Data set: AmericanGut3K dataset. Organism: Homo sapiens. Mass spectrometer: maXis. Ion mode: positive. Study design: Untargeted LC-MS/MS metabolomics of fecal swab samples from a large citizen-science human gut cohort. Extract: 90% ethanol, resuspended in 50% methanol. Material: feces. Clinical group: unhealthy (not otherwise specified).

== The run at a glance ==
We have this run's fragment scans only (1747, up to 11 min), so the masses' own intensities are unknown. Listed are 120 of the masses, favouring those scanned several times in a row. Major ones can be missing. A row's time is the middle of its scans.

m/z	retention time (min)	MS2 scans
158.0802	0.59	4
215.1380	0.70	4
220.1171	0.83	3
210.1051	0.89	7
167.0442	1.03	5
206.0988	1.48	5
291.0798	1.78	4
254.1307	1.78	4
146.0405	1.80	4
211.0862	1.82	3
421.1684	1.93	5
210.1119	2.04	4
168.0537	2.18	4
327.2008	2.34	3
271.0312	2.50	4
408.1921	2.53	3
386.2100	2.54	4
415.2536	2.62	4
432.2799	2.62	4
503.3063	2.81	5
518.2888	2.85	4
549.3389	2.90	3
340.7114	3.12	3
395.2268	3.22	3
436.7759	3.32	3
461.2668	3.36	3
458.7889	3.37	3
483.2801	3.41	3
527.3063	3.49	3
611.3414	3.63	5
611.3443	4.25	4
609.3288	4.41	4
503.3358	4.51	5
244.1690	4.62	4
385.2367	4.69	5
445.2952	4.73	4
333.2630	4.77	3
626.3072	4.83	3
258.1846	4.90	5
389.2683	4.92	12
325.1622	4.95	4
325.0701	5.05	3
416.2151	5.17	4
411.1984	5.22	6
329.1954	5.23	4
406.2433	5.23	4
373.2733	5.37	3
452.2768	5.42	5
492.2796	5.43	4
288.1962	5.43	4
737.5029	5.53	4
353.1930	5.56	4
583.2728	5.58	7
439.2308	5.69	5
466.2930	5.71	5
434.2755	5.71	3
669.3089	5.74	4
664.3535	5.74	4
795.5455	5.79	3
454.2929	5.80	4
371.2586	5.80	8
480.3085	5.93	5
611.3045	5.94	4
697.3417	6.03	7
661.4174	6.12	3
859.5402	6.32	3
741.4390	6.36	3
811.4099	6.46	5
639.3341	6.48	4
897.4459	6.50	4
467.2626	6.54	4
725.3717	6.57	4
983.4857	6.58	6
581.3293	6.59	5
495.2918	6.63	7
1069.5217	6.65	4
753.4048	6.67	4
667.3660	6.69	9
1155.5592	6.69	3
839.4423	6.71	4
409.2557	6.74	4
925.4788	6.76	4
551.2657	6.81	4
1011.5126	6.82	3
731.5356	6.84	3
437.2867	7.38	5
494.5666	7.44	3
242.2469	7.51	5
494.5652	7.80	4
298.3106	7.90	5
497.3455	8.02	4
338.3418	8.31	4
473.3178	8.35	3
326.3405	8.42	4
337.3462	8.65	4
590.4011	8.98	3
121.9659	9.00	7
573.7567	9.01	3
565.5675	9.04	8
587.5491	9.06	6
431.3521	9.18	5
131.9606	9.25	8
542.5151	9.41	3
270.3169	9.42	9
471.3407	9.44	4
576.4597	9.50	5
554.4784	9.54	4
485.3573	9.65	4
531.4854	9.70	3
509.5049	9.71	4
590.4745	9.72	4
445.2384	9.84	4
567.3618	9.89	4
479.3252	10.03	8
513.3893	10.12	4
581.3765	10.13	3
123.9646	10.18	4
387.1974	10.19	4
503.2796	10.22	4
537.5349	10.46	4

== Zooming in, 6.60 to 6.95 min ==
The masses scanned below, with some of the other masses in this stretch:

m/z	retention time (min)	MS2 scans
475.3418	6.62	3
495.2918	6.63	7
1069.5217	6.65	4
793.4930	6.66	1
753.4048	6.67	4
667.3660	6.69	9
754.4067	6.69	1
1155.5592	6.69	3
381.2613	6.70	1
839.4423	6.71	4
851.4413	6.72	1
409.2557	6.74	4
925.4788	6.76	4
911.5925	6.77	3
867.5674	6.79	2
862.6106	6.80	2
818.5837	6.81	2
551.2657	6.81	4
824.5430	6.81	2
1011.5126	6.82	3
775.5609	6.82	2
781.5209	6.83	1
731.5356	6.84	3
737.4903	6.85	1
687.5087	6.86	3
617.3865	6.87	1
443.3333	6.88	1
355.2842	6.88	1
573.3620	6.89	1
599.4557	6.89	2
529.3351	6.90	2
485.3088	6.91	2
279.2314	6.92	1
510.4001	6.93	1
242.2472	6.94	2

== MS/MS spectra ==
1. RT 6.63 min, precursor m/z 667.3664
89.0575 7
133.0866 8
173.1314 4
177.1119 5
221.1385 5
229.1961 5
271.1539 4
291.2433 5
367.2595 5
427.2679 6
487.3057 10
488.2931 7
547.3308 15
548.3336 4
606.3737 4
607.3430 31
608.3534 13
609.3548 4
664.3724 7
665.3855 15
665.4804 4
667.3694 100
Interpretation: Losses from the precursor: C2H4O2 to 607.3430. Fragments with one fitting formula: 173.1314 C13H17+, 133.0866 C6H13O3+. Often a marker: 133.0866 (polyethylene glycol unit); isomers are possible. No confident formula. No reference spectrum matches.

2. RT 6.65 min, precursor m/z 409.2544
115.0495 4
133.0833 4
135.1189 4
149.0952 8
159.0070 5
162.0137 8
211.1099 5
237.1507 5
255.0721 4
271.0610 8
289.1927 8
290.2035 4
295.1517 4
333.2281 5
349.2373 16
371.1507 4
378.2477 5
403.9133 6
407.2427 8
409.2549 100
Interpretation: Best ion formula, uncertain: C21H38NaO6+. This scan alone may not settle the call.

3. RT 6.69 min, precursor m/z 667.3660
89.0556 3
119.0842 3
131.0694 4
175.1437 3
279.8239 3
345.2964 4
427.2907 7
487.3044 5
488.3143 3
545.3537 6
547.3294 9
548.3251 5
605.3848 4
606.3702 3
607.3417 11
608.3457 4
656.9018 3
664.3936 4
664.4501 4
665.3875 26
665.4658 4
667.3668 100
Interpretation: Losses from the precursor: C2H4O2 to 607.3417, C6H12O6 to 487.3044. No confident formula. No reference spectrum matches.

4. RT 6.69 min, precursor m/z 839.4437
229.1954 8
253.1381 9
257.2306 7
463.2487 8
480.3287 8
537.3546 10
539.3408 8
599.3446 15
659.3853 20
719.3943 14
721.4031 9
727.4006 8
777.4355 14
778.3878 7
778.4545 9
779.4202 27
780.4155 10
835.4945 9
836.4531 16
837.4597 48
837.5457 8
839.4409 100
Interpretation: Losses from the precursor: C2H4O2 to 779.4202. Best ion formula, uncertain: C41H68NaO16+. This scan alone may not settle the call.

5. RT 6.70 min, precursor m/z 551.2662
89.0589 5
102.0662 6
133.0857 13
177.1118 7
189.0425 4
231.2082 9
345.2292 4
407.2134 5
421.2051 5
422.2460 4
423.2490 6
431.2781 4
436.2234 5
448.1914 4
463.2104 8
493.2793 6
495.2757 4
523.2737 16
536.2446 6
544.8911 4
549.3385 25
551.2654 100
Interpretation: Fragments with one fitting formula: 89.0589 C4H9O2+. Often a marker: 89.0589 (polyethylene glycol unit); isomers are possible. No confident formula. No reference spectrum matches.

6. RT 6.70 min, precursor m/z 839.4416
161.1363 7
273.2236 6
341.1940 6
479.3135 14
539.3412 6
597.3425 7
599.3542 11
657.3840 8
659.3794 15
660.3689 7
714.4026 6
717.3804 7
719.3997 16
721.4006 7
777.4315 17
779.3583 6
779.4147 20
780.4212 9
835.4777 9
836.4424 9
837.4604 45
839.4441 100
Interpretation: Losses from the precursor: C6H12O6 to 659.3794. Best ion formula, uncertain: C41H68NaO16+. This scan alone may not settle the call.

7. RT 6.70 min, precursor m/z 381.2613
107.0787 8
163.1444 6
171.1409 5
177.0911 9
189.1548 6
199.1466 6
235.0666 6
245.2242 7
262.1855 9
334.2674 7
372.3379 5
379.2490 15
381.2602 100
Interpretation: Best ion formula, uncertain: C20H38NaO5+. This ion alone may not settle the call.

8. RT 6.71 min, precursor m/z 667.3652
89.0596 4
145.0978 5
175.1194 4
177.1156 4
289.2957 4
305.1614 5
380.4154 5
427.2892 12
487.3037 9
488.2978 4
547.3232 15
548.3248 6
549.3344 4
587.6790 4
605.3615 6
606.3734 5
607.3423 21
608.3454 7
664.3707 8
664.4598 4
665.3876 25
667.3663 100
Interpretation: Losses from the precursor: C2H4O2 to 607.3423, C6H12O6 to 487.3037. Fragments with one fitting formula: 89.0596 C4H9O2+. Often a marker: 89.0596 (polyethylene glycol unit); isomers are possible. No confident formula. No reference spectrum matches.

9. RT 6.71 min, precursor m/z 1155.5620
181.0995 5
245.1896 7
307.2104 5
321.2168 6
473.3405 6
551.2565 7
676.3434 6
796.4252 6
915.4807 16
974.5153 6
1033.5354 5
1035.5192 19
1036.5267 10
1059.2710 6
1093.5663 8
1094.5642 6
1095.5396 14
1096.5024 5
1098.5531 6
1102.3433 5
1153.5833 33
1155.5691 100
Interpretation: Losses from the precursor: C2H4O2 to 1095.5396. No confident formula. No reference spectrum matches.

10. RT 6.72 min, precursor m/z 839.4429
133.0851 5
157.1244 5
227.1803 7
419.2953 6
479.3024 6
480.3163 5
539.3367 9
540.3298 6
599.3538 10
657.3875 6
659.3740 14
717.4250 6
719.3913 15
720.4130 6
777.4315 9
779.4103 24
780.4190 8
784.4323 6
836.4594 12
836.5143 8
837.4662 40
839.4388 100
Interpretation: Best ion formula, uncertain: C41H68NaO16+. This scan alone may not settle the call.

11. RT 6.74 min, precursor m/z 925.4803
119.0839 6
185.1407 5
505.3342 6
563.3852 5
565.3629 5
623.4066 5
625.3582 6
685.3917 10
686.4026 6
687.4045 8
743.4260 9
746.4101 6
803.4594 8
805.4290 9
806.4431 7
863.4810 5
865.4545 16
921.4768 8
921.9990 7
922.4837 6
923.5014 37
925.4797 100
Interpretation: Losses from the precursor: C2H4O2 to 865.4545. Best ion formula, uncertain: C45H74NaO18+. This scan alone may not settle the call.

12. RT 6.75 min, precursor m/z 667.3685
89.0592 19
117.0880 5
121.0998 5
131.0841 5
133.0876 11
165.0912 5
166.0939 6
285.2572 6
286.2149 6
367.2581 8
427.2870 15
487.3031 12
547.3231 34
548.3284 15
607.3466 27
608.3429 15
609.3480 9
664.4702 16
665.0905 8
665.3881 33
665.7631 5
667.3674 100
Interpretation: Losses from the precursor: C2H4O2 to 607.3466, C6H12O6 to 487.3031. Fragments with one fitting formula: 89.0592 C4H9O2+. Often a marker: 89.0592 (polyethylene glycol unit); isomers are possible. No confident formula. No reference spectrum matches.

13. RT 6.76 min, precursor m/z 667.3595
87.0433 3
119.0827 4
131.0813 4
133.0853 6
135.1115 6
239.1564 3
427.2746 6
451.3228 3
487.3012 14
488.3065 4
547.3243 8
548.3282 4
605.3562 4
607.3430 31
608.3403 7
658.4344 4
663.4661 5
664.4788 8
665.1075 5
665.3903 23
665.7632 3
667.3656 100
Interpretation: Fragments with one fitting formula: 135.1115 C5H15N2O2+, 131.0813 C5H11N2O2+, 87.0433 C4H7O2+. No confident formula. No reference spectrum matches.

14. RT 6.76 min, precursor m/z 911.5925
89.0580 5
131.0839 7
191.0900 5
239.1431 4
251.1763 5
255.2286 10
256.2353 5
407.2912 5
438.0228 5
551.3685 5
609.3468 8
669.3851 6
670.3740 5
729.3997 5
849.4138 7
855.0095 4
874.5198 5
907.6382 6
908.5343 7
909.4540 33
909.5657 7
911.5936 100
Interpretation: Composition C44H88NaO17+; not identified further. This ion alone may not settle the call.

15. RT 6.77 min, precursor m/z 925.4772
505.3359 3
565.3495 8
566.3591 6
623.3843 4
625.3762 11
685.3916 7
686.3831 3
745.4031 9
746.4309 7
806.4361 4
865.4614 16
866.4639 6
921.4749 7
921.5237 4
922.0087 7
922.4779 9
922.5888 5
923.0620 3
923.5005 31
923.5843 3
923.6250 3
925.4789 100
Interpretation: Assigned product ions: 865.4614 C45H69O16+, 745.4031 C37H61O15+, 565.3495 C33H50NaO6+. Best ion formula, uncertain: C45H74NaO18+.

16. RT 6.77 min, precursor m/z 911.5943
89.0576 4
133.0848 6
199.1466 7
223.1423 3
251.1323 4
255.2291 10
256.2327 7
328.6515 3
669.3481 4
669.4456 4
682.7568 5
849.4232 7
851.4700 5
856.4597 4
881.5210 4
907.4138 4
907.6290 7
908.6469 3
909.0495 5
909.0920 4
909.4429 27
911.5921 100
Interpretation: Composition C44H88NaO17+; not identified further. This ion alone may not settle the call.

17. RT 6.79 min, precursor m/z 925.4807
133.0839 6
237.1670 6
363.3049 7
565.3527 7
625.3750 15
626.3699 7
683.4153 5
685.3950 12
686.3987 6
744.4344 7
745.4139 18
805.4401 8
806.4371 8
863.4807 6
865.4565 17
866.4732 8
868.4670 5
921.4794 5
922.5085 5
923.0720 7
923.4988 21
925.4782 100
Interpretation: Losses from the precursor: C2H4O2 to 865.4565, C6H12O6 to 745.4139. Best ion formula, uncertain: C45H74NaO18+. This scan alone may not settle the call.

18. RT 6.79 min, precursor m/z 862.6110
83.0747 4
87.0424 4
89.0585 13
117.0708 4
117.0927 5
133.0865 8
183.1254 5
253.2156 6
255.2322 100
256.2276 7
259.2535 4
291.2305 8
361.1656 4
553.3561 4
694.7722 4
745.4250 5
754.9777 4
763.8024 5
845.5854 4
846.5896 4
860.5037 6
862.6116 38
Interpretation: Tentatively CCCCCCCCCCCCCC(=O)OCCOCCOCCOCCOCCOCCOCCOCCOCCOCCOCCOCCOCCOCCO or a related isomer (C42H84O16, [M+NH4]+). This scan alone may not settle the call.

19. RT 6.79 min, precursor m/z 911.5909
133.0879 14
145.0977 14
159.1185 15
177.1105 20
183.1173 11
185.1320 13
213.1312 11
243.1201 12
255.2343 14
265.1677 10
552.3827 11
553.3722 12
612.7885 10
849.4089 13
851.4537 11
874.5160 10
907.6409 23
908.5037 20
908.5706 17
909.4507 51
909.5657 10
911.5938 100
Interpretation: Best ion formula, uncertain: C62H80NaO4+. This ion alone may not settle the call.

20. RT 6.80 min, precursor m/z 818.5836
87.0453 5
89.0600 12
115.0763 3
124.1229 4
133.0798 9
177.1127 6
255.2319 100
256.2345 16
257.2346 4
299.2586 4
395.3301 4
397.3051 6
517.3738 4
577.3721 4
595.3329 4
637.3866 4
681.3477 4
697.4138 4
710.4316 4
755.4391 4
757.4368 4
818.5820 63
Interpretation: Likely CCCCCCCCCCCCCC(=O)OCCOCCOCCOCCOCCOCCOCCOCCOCCOCCOCCOCCOCCO or a close isomer (C40H80O15, [M+NH4]+). This scan alone may not settle the call.

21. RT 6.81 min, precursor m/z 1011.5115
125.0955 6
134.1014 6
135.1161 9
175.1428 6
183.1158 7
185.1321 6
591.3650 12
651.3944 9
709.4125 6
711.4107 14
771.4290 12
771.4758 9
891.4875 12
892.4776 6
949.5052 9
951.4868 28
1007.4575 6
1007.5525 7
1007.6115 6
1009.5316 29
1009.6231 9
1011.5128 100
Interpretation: Losses from the precursor: C2H4O2 to 951.4868. Best ion formula, uncertain: C49H80NaO20+.

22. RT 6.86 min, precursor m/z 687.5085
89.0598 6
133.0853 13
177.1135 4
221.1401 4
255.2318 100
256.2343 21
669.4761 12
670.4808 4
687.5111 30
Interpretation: Fragments with one fitting formula: 89.0598 C4H9O2+. Formula candidates: C44H67N2O4+ 0.37. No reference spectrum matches.

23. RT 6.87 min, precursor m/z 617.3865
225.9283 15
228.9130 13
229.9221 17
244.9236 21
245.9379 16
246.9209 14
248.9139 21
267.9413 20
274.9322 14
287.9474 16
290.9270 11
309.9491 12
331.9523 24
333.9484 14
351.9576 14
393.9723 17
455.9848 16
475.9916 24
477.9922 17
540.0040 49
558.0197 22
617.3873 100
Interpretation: Best ion formula, uncertain: C30H58NaO11+. This scan alone may not settle the call. Much of the strong signal is not assigned to this ion.

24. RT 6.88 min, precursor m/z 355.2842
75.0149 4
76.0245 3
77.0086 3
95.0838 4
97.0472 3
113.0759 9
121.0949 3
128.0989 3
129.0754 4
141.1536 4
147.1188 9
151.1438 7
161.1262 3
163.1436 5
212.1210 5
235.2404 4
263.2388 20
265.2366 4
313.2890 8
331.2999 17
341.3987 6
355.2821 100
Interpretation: Composition C21H39O4+; not identified further.

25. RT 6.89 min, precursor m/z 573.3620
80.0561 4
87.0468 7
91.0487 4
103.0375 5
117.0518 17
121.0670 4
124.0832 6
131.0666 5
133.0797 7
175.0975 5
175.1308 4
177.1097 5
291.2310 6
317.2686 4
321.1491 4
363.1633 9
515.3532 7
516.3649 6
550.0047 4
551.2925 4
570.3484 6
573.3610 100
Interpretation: Composition C28H54NaO10+; not identified further. This scan alone may not settle the call.

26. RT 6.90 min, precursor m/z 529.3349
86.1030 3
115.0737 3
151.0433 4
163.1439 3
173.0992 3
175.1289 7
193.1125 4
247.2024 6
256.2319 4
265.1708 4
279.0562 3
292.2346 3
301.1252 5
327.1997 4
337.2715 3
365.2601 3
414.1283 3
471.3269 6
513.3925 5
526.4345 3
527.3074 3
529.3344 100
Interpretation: Composition C26H50NaO9+; not identified further. This scan alone may not settle the call.

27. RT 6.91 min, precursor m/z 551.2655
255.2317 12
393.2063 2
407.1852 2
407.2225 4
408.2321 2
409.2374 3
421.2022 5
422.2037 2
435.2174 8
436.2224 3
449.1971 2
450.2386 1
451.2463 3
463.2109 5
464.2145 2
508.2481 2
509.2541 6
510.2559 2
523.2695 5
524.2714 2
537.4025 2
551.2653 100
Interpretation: Losses from the precursor: CO to 523.2695, C2H2O to 509.2541. No confident formula. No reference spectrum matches.

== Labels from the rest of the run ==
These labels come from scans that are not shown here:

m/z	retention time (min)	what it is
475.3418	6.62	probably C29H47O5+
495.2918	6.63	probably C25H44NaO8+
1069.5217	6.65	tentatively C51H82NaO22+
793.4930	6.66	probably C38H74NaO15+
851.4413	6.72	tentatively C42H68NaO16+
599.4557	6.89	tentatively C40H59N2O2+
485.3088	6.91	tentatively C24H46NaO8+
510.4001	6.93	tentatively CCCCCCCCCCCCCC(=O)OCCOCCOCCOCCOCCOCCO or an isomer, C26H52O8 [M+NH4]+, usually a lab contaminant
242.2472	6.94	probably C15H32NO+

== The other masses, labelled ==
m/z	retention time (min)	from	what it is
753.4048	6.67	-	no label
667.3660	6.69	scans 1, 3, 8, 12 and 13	no label
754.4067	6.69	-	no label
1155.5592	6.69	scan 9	no label
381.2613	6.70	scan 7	tentatively C20H38NaO5+
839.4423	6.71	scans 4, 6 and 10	tentatively C41H68NaO16+
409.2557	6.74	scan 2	tentatively C21H38NaO6+
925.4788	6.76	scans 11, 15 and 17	tentatively C45H74NaO18+
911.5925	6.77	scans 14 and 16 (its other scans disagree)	probably C44H88NaO17+
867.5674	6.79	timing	probably [M+Na]+ of the molecule that gives 862.6106 (C42H84O16), usually a lab contaminant
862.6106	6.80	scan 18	tentatively CCCCCCCCCCCCCC(=O)OCCOCCOCCOCCOCCOCCOCCOCCOCCOCCOCCOCCOCCOCCO or an isomer, C42H84O16 [M+NH4]+, usually a lab contaminant
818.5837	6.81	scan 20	likely CCCCCCCCCCCCCC(=O)OCCOCCOCCOCCOCCOCCOCCOCCOCCOCCOCCOCCOCCO or an isomer, C40H80O15 [M+NH4]+, usually a lab contaminant
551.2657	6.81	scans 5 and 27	no label
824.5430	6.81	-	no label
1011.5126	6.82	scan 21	tentatively C49H80NaO20+
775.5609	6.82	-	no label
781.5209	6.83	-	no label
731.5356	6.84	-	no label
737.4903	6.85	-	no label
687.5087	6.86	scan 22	no label
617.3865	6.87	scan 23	tentatively C30H58NaO11+ (the spectrum may be mixed)
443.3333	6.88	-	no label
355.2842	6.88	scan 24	probably C21H39O4+
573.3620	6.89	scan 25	probably C28H54NaO10+
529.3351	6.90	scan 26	probably C26H50NaO9+
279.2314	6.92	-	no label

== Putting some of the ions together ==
- At 6.80 min, 2 masses probably come from one molecule, tentatively CCCCCCCCCCCCCC(=O)OCCOCCOCCOCCOCCOCCOCCOCCOCCOCCOCCOCCOCCOCCO or an isomer (C42H84O16), usually a lab contaminant: 862.6106 [M+NH4]+ and 867.5674 [M+Na]+.